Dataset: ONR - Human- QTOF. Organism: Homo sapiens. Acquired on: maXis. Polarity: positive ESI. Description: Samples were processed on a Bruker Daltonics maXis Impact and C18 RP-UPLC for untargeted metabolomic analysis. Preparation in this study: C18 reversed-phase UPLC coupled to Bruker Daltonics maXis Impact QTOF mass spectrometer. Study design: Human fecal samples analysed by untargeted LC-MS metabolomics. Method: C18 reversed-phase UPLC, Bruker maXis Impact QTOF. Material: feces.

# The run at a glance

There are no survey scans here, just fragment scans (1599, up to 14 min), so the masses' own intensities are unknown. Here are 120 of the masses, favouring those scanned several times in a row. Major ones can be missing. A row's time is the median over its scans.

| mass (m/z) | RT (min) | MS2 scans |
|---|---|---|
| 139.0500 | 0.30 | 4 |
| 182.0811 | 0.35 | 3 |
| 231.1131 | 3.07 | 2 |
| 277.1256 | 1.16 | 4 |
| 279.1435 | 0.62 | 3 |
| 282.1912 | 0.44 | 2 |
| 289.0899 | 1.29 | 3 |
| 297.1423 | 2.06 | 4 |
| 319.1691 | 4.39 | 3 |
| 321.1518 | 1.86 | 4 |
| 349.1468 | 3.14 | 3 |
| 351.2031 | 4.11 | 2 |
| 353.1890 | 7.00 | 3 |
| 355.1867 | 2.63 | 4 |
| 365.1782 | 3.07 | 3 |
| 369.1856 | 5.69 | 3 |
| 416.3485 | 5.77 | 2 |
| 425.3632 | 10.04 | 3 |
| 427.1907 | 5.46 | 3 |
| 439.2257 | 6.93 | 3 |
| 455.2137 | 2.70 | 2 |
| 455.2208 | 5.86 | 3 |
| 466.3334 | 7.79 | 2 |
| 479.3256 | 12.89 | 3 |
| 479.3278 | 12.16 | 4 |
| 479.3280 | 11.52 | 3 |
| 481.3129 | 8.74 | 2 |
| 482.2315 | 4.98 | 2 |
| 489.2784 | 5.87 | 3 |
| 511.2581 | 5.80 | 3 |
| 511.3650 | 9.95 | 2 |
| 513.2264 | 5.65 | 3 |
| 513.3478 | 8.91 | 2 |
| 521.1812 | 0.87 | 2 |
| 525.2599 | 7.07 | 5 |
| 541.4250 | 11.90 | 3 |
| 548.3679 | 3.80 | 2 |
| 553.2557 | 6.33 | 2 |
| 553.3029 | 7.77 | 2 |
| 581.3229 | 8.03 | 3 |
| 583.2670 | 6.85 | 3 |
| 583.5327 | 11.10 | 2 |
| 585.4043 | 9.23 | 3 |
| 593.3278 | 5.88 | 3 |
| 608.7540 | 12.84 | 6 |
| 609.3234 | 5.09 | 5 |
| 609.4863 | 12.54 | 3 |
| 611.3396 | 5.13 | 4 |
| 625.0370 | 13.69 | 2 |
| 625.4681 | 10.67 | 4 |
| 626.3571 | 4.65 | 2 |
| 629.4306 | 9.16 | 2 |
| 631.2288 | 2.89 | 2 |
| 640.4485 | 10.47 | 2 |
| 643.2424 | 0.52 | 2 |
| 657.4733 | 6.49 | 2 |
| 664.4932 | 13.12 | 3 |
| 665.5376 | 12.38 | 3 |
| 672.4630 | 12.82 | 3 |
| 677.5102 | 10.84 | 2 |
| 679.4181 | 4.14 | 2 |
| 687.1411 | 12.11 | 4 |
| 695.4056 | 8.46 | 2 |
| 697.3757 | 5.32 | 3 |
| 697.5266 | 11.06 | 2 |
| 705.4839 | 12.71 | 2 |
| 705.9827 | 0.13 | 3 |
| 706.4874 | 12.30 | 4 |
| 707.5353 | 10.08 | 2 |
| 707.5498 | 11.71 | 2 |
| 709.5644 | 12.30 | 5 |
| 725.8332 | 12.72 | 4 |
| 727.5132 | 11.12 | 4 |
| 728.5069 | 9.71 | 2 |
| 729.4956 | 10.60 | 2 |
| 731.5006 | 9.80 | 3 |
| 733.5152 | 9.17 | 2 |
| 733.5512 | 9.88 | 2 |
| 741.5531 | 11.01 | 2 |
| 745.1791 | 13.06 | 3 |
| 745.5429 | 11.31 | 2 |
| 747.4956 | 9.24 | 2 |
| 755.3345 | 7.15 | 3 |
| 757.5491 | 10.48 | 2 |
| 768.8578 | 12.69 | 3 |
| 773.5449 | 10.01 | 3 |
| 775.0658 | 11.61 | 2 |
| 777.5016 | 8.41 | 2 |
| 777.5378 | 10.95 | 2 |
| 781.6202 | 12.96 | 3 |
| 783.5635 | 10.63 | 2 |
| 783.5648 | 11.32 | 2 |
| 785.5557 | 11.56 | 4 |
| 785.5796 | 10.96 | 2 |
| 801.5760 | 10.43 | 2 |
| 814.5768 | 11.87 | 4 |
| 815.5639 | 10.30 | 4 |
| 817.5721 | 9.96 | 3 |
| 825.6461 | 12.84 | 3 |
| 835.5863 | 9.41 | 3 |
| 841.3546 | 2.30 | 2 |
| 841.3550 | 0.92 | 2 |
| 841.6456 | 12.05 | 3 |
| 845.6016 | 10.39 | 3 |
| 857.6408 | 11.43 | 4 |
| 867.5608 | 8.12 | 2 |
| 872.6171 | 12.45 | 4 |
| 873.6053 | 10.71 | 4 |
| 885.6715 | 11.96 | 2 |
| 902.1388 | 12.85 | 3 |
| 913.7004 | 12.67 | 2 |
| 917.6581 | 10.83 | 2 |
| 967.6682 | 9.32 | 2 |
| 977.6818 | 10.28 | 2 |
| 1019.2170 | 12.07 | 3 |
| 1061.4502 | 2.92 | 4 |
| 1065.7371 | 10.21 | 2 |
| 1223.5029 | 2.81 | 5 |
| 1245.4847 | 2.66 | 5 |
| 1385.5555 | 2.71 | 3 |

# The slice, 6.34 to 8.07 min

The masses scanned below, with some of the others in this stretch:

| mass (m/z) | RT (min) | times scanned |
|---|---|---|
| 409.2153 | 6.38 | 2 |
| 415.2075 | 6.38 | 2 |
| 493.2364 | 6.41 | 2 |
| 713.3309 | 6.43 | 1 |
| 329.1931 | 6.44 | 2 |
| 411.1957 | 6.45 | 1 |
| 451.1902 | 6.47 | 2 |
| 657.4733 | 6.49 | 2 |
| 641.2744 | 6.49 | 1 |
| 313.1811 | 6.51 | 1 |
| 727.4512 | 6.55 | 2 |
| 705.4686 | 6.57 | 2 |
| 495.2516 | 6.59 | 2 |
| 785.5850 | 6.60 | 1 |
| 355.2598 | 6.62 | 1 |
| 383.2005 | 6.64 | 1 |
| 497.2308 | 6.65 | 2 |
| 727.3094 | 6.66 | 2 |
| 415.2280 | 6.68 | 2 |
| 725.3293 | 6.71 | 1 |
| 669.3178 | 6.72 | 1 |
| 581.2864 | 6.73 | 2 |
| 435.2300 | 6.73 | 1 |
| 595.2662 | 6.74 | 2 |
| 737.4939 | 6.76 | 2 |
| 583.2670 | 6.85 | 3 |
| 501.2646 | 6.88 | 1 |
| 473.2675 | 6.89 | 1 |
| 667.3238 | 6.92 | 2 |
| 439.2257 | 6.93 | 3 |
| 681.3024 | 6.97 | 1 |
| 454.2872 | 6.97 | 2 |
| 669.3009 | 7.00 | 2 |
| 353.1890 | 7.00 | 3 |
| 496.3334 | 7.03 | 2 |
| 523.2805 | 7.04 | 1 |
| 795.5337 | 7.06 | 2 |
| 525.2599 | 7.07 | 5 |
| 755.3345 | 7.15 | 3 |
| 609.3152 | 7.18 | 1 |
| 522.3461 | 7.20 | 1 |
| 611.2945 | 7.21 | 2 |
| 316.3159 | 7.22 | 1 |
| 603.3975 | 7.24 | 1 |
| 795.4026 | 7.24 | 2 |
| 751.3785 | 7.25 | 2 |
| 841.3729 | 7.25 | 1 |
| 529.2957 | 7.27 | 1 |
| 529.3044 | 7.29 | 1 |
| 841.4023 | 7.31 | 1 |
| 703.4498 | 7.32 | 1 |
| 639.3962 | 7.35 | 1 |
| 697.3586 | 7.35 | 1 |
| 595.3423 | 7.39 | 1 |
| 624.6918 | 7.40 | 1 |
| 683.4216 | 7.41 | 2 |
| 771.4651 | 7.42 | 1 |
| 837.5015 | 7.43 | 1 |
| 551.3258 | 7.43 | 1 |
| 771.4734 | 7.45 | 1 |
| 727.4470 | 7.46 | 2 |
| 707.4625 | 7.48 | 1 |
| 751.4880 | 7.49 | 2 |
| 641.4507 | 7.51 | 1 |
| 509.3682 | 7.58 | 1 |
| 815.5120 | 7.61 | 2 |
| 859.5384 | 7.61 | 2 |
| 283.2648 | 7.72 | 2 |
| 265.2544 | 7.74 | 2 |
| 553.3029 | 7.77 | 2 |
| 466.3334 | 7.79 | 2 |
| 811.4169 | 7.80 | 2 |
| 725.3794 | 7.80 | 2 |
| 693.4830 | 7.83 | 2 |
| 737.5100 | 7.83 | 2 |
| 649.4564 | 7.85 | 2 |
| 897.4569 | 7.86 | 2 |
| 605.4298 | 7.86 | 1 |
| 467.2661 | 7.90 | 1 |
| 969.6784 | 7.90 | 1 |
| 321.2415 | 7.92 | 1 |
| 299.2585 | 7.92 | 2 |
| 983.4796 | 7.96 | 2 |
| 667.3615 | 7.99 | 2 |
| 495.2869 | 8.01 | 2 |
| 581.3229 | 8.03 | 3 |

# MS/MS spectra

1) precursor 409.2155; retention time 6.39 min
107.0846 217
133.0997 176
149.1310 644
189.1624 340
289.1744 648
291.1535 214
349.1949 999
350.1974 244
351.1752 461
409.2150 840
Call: Ion C20H34NaO7+, likely [M+Na]+ of C20H34O7; structure open.
Peak formulas, by exact mass: 409.2150: C20H34NaO7+ (precursor) | 351.1752: C17H28NaO6+ (loss of C3H6O) | 349.1949: C18H30NaO5+ (loss of C2H4O2) | 291.1535: C15H24NaO4+ | 289.1744: C16H26NaO3+

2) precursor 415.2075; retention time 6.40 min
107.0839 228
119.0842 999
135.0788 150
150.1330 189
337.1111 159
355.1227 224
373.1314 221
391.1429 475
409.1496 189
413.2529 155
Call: Best ion formula, uncertain: C24H31O6+. Some main peaks are unassigned, so the spectrum may be mixed.

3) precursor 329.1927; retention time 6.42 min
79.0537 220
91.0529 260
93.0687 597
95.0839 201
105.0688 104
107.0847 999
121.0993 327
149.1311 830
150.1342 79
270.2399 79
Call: Ion C17H29O6+, likely [M+H]+ of C17H28O6; structure open. Class: Carboxylic acids and derivatives.
Peak formulas, by exact mass: 149.1311: C11H17+ | 121.0993: C9H13+ | 107.0847: C8H11+ | 105.0688: C8H9+ | 95.0839: C7H11+ | 93.0687: C7H9+ | 91.0529: C7H7+ | 79.0537: C6H7+

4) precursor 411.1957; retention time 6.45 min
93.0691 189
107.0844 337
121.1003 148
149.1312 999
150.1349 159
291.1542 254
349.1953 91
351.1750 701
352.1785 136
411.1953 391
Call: Ion C19H32NaO8+, likely [M+Na]+ of C19H32O8; structure open.
Peak formulas, by exact mass: 411.1953: C19H32NaO8+ (precursor) | 351.1750: C17H28NaO6+ (loss of C2H4O2) | 349.1953: C18H30NaO5+ (loss of CH2O3) | 291.1542: C15H24NaO4+

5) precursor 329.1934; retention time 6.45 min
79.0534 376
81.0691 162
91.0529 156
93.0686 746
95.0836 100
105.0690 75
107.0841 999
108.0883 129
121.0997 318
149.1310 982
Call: Ion C17H29O6+, likely [M+H]+ of C17H28O6; structure open.
Peak formulas, by exact mass: 149.1310: C11H17+ | 121.0997: C9H13+ | 107.0841: C8H11+ | 105.0690: C8H9+ | 95.0836: C7H11+ | 93.0686: C7H9+ | 91.0529: C7H7+ | 81.0691: C6H9+ | 79.0534: C6H7+

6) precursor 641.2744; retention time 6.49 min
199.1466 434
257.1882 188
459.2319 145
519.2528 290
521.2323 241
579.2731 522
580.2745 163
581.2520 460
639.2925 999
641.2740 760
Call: Best ion formula, uncertain: C29H46NaO14+.
Peak formulas, by exact mass: 641.2740: C29H46NaO14+ (precursor) | 581.2520: C27H42NaO12+ (loss of C2H4O2) | 579.2731: C28H44NaO11+ (loss of CH2O3)

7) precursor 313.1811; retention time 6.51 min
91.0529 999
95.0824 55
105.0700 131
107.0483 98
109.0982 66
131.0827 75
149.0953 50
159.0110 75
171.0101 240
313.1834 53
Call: Tentatively 4-undecylbenzenesulfonic acid, CCCCCCCCCCCc1ccc(S(=O)(=O)O)cc1 or a related isomer (C17H28O3S, [M+H]+). Class: Benzene and substituted derivatives.
Peak formulas, by exact mass: 313.1834: C17H29O3S+ (precursor) | 171.0101: C7H7O3S+ | 159.0110: C6H7O3S+ | 149.0953: C10H13O+ | 107.0483: C7H7O+ | 105.0700: C8H9+ | 91.0529: C7H7+

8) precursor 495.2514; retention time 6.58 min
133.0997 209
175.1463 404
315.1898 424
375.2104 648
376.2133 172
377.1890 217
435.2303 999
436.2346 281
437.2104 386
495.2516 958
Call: Best ion formula, uncertain: C24H40NaO9+. This scan alone may not settle the call.
Peak formulas, by exact mass: 495.2516: C24H40NaO9+ (precursor) | 437.2104: C21H34NaO8+ (loss of C3H6O) | 435.2303: C22H36NaO7+ (loss of C2H4O2) | 377.1890: C19H30NaO6+ | 375.2104: C20H32NaO5+ | 315.1898: C18H28NaO3+

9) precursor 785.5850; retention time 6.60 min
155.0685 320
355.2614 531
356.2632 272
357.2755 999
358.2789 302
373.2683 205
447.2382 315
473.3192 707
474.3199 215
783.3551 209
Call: Best ion formula, uncertain: C48H81O8+. This scan alone may not settle the call.

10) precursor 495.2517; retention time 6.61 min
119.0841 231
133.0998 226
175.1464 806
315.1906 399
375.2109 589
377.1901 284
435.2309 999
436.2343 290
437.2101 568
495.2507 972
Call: Best ion formula, uncertain: C24H40NaO9+. This scan alone may not settle the call.
Peak formulas, by exact mass: 495.2507: C24H40NaO9+ (precursor) | 437.2101: C21H34NaO8+ (loss of C3H6O) | 435.2309: C22H36NaO7+ (loss of C2H4O2) | 377.1901: C19H30NaO6+ | 375.2109: C20H32NaO5+ | 315.1906: C18H28NaO3+

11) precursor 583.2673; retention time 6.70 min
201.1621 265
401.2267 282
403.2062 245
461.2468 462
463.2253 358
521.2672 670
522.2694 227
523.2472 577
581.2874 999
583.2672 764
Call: Best ion formula, uncertain: C27H44NaO12+. This scan alone may not settle the call.
Peak formulas, by exact mass: 583.2672: C27H44NaO12+ (precursor) | 523.2472: C25H40NaO10+ (loss of C2H4O2) | 521.2672: C26H42NaO9+ (loss of CH2O3) | 463.2253: C23H36NaO8+ | 461.2468: C24H38NaO7+ | 403.2062: C21H32NaO6+ | 401.2267: C22H34NaO5+

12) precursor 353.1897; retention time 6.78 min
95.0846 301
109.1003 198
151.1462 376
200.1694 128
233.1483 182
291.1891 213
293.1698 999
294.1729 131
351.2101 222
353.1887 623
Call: Ion C17H30NaO6+, likely [M+Na]+ of C17H30O6; structure open.
Structure candidates for C17H30O6 [M+Na]+, most likely first: (3,7-diacetyloxy-2,8-dimethylnonan-5-yl) acetate, CC(=O)OC(CC(OC(C)=O)C(C)C)CC(OC(C)=O)C(C)C: 0.11 | 2,2-bis(acetyloxymethyl)nonyl acetate, CCCCCCCC(COC(C)=O)(COC(C)=O)COC(C)=O: 0.11 | other: 0.78
Peak formulas, by exact mass: 293.1698: C15H26NaO4+ (loss of C2H4O2) | 233.1483: C13H22NaO2+

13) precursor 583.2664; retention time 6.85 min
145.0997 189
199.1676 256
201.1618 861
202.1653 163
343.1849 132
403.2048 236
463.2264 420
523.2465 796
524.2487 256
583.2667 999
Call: Ion C27H44NaO12+, likely [M+Na]+ of C27H44O12; structure open.
Peak formulas, by exact mass: 583.2667: C27H44NaO12+ (precursor) | 523.2465: C25H40NaO10+ (loss of C2H4O2) | 463.2264: C23H36NaO8+ | 403.2048: C21H32NaO6+ | 343.1849: C19H28NaO4+ | 199.1676: C12H23O2+

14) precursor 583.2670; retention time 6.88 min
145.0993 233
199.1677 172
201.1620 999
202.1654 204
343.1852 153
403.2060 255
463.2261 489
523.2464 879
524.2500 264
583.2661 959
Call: Ion C27H44NaO12+, likely [M+Na]+ of C27H44O12; structure open.
Peak formulas, by exact mass: 583.2661: C27H44NaO12+ (precursor) | 523.2464: C25H40NaO10+ (loss of C2H4O2) | 463.2261: C23H36NaO8+ | 403.2060: C21H32NaO6+ | 343.1852: C19H28NaO4+ | 199.1677: C12H23O2+

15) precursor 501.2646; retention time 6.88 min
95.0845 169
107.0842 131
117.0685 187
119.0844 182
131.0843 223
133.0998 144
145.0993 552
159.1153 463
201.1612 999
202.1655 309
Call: Ion C25H41O10+, likely [M+H]+ of C25H40O10; structure open.
Peak formulas, by exact mass: 201.1612: C15H21+ | 159.1153: C12H15+ | 145.0993: C11H13+ | 133.0998: C10H13+ | 131.0843: C10H11+ | 119.0844: C9H11+ | 117.0685: C9H9+ | 107.0842: C8H11+ | 95.0845: C7H11+

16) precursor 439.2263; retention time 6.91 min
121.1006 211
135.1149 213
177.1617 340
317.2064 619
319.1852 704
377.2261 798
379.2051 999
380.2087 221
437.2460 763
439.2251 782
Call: Ion C21H36NaO8+, likely [M+Na]+ of C21H36O8; structure open.
Peak formulas, by exact mass: 439.2251: C21H36NaO8+ (precursor) | 379.2051: C19H32NaO6+ (loss of C2H4O2) | 377.2261: C20H34NaO5+ (loss of CH2O3) | 319.1852: C17H28NaO4+ | 317.2064: C18H30NaO3+ | 121.1006: C9H13+

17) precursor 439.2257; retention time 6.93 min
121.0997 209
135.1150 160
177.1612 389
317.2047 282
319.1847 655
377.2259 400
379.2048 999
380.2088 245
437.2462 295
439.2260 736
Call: Ion C21H36NaO8+, likely [M+Na]+ of C21H36O8; structure open.
Peak formulas, by exact mass: 439.2260: C21H36NaO8+ (precursor) | 379.2048: C19H32NaO6+ (loss of C2H4O2) | 377.2259: C20H34NaO5+ (loss of CH2O3) | 319.1847: C17H28NaO4+ | 317.2047: C18H30NaO3+

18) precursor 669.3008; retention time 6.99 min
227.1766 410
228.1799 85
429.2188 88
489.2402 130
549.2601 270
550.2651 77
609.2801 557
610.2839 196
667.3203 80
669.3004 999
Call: Best ion formula, uncertain: C31H50NaO14+.

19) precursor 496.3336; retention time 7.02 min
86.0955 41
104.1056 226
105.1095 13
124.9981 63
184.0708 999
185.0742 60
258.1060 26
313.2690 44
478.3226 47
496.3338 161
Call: Composition C24H51NO7P+; not identified further. Class: Glycerophospholipids.
Peak formulas, by exact mass: 496.3338: C24H51NO7P+ (precursor) | 124.9981: C2H6O4P+ | 104.1056: C5H14NO+ | 86.0955: C5H12N+

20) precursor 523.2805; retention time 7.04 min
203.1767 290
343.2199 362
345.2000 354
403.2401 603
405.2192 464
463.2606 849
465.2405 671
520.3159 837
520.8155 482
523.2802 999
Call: Best ion formula, uncertain: C26H45NaO7P+. This ion alone may not settle the call.

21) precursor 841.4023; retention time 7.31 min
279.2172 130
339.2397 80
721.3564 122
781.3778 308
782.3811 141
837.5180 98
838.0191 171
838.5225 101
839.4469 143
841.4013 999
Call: Best ion formula, uncertain: C43H62NaO15+.
Peak formulas, by exact mass: 841.4013: C43H62NaO15+ (precursor) | 339.2397: C16H35O7+ | 279.2172: C14H31O5+

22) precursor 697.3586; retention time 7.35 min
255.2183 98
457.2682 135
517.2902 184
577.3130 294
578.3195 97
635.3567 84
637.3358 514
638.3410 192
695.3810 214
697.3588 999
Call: Best ion formula, uncertain: C37H54NaO11+.
Peak formulas, by exact mass: 697.3588: C37H54NaO11+ (precursor) | 635.3567: C36H52NaO8+ (loss of CH2O3) | 517.2902: C31H42NaO5+

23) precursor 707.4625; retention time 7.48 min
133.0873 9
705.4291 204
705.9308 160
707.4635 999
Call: Best ion formula, uncertain: C35H68N2O10P+. This ion alone may not settle the call.

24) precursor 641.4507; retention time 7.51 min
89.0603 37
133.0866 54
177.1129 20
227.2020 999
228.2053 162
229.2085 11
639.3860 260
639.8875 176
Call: [M+H]+ of C32H64O12; probably CCCCCCCCCCCC(=O)OCCOCCOCCOCCOCCOCCOCCOCCOCCOCCO or a near isomer. Class: Fatty Acyls.
Peak formulas, by exact mass: 227.2020: C14H27O2+ | 133.0866: C6H13O3+

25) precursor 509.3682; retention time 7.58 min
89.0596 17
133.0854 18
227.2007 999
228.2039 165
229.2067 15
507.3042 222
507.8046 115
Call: Tentatively CCCCCCCCCCCC(=O)OCCOCCOCCOCCOCCOCCOCCO or a related isomer (C26H52O9, [M+H]+).
Peak formulas, by exact mass: 227.2007: C14H27O2+

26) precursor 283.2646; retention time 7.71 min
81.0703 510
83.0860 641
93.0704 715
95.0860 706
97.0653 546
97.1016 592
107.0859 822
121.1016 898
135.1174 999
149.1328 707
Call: Ion C18H35O2+, likely [M+H]+ of C18H34O2; structure open. Class: Fatty Acyls.
Peak formulas, by exact mass: 149.1328: C11H17+ | 135.1174: C10H15+ | 121.1016: C9H13+ | 107.0859: C8H11+ | 97.1016: C7H13+ | 97.0653: C6H9O+ | 95.0860: C7H11+ | 93.0704: C7H9+ | 83.0860: C6H11+ | 81.0703: C6H9+

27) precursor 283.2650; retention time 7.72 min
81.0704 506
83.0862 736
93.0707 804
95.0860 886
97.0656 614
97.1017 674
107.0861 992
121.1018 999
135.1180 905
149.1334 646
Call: Ion C18H35O2+, likely [M+H]+ of C18H34O2; structure open.
Peak formulas, by exact mass: 149.1334: C11H17+ | 135.1180: C10H15+ | 121.1018: C9H13+ | 107.0861: C8H11+ | 97.1017: C7H13+ | 97.0656: C6H9O+ | 95.0860: C7H11+ | 93.0707: C7H9+ | 83.0862: C6H11+ | 81.0704: C6H9+

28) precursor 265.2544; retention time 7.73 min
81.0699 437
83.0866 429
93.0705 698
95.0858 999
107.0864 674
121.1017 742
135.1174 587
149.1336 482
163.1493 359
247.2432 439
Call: Comes out with scan 26, and together they fit one molecule, C18H34O2, as [M+H]+ there and [M+H-H2O]+ here. The ion is then C18H33O+.
Peak formulas, by exact mass: 247.2432: C18H31+ (loss of H2O) | 163.1493: C12H19+ | 149.1336: C11H17+ | 135.1174: C10H15+ | 121.1017: C9H13+ | 107.0864: C8H11+ | 95.0858: C7H11+ | 93.0705: C7H9+ | 83.0866: C6H11+ | 81.0699: C6H9+

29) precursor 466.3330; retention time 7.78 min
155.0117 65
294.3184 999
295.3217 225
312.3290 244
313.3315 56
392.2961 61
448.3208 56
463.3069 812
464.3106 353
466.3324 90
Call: Ion C23H49NO6P+, likely [M+H]+ of C23H48NO6P; structure open.

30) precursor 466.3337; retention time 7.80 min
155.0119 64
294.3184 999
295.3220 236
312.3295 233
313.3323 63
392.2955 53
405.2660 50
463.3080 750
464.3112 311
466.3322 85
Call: Ion C23H49NO6P+, likely [M+H]+ of C23H48NO6P; structure open.

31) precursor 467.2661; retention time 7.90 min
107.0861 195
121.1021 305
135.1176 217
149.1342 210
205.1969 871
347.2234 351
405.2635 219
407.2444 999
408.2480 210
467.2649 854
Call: Ion C23H40NaO8+, likely [M+Na]+ of C23H40O8; structure open.
Peak formulas, by exact mass: 467.2649: C23H40NaO8+ (precursor) | 405.2635: C22H38NaO5+ (loss of CH2O3) | 347.2234: C21H31O4+ | 205.1969: C15H25+ | 149.1342: C11H17+ | 135.1176: C10H15+ | 121.1021: C9H13+ | 107.0861: C8H11+

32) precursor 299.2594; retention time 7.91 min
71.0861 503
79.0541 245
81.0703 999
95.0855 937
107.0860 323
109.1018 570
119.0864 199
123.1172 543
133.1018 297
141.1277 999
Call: Tentatively 10-Oxooctadecanoic acid, CCCCCCCCC(=O)CCCCCCCCC(=O)O (C18H34O3, [M+H]+).
Structure candidates for C18H34O3 [M+H]+, most likely first: 10-Oxooctadecanoic acid, CCCCCCCCC(=O)CCCCCCCCC(=O)O: 0.65 | other: 0.35
Peak formulas, by exact mass: 141.1277: C9H17O+ | 133.1018: C10H13+ | 123.1172: C9H15+ | 119.0864: C9H11+ | 109.1018: C8H13+ | 107.0860: C8H11+ | 95.0855: C7H11+ | 81.0703: C6H9+ | 79.0541: C6H7+ | 71.0861: C5H11+

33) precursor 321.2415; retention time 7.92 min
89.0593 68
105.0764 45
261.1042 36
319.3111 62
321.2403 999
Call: Comes out with scan 32, and together they fit one molecule, C18H34O3, as [M+H]+ there and [M+Na]+ here. The ion is then C18H34NaO3+.

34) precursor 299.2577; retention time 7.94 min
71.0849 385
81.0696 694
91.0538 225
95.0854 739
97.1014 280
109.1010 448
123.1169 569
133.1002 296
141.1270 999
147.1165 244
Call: Tentatively 10-Oxooctadecanoic acid, CCCCCCCCC(=O)CCCCCCCCC(=O)O (C18H34O3, [M+H]+). Class: Fatty Acyls.
Structure candidates for C18H34O3 [M+H]+, most likely first: 10-Oxooctadecanoic acid, CCCCCCCCC(=O)CCCCCCCCC(=O)O: 0.65 | other: 0.35
Peak formulas, by exact mass: 147.1165: C11H15+ | 141.1270: C9H17O+ | 133.1002: C10H13+ | 123.1169: C9H15+ | 109.1010: C8H13+ | 97.1014: C7H13+ | 95.0854: C7H11+ | 91.0538: C7H7+ | 81.0696: C6H9+ | 71.0849: C5H11+

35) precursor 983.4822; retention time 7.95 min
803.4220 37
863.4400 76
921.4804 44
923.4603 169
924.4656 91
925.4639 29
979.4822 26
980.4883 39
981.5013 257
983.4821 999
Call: Best ion formula, uncertain: C47H76NaO20+.
Peak formulas, by exact mass: 983.4821: C47H76NaO20+ (precursor) | 923.4603: C45H72NaO18+ (loss of C2H4O2) | 921.4804: C46H74NaO17+ (loss of CH2O3)

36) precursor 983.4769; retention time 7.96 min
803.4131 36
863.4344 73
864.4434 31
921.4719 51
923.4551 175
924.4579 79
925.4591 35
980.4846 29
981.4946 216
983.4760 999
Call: Best ion formula, uncertain: C47H76NaO20+. This scan alone may not settle the call.
Peak formulas, by exact mass: 983.4760: C47H76NaO20+ (precursor) | 923.4551: C45H72NaO18+ (loss of C2H4O2) | 803.4131: C41H64NaO14+

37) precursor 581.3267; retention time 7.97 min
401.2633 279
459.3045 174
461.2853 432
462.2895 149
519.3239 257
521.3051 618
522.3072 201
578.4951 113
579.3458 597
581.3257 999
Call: Best ion formula, uncertain: C29H50NaO10+.
Peak formulas, by exact mass: 581.3257: C29H50NaO10+ (precursor) | 521.3051: C27H46NaO8+ (loss of C2H4O2) | 519.3239: C28H48NaO7+ (loss of CH2O3) | 401.2633: C23H38NaO4+

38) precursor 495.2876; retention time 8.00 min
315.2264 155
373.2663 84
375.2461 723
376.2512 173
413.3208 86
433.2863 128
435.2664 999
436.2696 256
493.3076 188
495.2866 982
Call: Ion C25H44NaO8+, likely [M+Na]+ of C25H44O8; structure open.
Peak formulas, by exact mass: 495.2866: C25H44NaO8+ (precursor) | 435.2664: C23H40NaO6+ (loss of C2H4O2) | 375.2461: C21H36NaO4+ | 315.2264: C19H32NaO2+

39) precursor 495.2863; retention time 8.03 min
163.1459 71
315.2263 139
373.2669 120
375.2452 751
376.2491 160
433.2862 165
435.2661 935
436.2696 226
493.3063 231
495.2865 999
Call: Ion C25H44NaO8+, likely [M+Na]+ of C25H44O8; structure open.

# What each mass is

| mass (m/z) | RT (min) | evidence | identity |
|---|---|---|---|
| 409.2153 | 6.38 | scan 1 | probably C20H34O7 [M+Na]+ |
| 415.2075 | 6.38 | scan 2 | tentatively C24H31O6+ (the spectrum may be mixed) |
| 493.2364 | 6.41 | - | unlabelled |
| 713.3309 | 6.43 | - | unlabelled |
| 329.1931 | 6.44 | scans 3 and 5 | probably C17H28O6 [M+H]+ |
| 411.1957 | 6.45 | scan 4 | probably C19H32O8 [M+Na]+ |
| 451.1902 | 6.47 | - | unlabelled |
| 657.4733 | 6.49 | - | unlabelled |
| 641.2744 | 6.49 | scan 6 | tentatively C29H46NaO14+ |
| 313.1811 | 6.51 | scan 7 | tentatively 4-undecylbenzenesulfonic acid or an isomer, C17H28O3S [M+H]+, usually a lab contaminant |
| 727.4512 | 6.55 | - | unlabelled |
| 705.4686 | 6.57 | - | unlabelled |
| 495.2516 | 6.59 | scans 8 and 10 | tentatively C24H40NaO9+ |
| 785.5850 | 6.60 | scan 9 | tentatively C48H81O8+ |
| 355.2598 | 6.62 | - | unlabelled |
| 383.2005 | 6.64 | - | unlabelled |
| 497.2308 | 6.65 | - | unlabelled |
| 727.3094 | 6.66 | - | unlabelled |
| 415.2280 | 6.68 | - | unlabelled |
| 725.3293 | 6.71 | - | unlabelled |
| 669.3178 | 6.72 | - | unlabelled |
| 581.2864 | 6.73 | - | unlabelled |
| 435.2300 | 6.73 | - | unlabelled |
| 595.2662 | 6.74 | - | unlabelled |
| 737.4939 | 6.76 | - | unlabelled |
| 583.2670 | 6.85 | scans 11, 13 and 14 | probably C27H44O12 [M+Na]+ |
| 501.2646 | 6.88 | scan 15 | probably C25H40O10 [M+H]+ |
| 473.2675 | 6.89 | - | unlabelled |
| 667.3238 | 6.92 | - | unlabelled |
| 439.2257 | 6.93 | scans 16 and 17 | probably C21H36O8 [M+Na]+ |
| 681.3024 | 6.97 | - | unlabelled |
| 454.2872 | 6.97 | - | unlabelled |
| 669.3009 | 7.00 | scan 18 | tentatively C31H50NaO14+ |
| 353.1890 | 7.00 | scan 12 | probably C17H30O6 [M+Na]+ |
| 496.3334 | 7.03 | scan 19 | C24H51NO7P+ |
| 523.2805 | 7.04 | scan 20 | tentatively C26H45NaO7P+ |
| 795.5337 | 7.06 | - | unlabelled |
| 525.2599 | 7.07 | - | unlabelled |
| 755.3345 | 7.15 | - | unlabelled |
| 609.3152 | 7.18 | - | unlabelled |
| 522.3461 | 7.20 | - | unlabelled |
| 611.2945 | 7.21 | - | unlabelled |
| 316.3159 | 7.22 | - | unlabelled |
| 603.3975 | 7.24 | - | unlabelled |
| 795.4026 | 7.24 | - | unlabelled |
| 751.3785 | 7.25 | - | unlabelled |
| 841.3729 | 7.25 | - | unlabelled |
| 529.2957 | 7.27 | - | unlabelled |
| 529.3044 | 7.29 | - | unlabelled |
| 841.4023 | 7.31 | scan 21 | tentatively C43H62NaO15+ |
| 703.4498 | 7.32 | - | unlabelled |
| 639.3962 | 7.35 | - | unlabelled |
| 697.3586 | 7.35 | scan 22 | tentatively C37H54NaO11+ |
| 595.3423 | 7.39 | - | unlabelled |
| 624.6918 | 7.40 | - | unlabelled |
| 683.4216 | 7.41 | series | probably an ethoxylated polymer, one of a series with steps of C2H4O |
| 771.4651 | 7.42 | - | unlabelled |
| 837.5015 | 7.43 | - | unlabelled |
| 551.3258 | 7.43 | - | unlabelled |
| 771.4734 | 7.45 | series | probably an ethoxylated polymer, one of a series with steps of C2H4O |
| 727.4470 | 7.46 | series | probably an ethoxylated polymer, one of a series with steps of C2H4O |
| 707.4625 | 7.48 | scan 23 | tentatively C35H68N2O10P+ |
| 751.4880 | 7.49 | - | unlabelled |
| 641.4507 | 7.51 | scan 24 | likely CCCCCCCCCCCC(=O)OCCOCCOCCOCCOCCOCCOCCOCCOCCOCCO or an isomer, C32H64O12 [M+H]+, usually a lab contaminant |
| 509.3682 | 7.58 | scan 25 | tentatively CCCCCCCCCCCC(=O)OCCOCCOCCOCCOCCOCCOCCO or an isomer, C26H52O9 [M+H]+, usually a lab contaminant |
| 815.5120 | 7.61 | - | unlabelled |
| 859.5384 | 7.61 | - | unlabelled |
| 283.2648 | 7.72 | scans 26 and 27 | probably C18H34O2 [M+H]+ |
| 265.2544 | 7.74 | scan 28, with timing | probably [M+H-H2O]+ of the molecule that gives 283.2648 (C18H34O2) |
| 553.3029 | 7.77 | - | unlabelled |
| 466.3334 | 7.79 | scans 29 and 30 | probably C23H48NO6P [M+H]+ |
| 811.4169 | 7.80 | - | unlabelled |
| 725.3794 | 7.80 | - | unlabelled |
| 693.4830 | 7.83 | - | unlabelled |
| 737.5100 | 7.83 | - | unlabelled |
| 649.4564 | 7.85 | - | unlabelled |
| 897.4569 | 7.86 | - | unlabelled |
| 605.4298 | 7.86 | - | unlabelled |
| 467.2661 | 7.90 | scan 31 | probably C23H40O8 [M+Na]+ |
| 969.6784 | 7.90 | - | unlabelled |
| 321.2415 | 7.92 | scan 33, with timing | probably [M+Na]+ of the molecule that gives 299.2585 (tentatively 10-Oxooctadecanoic acid) |
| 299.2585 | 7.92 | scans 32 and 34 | tentatively 10-Oxooctadecanoic acid, C18H34O3 [M+H]+ |
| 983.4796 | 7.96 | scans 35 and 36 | tentatively C47H76NaO20+ |
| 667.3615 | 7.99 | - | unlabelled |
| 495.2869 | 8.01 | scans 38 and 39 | probably C25H44O8 [M+Na]+ |
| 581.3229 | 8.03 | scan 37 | tentatively C29H50NaO10+ |

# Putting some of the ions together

- At 7.72 min, 2 masses probably come from one molecule, C18H34O2: 283.2648 [M+H]+ and 265.2544 [M+H-H2O]+.
- At 7.92 min, 2 masses probably come from one molecule, tentatively 10-Oxooctadecanoic acid (C18H34O3): 299.2585 [M+H]+ and 321.2415 [M+Na]+.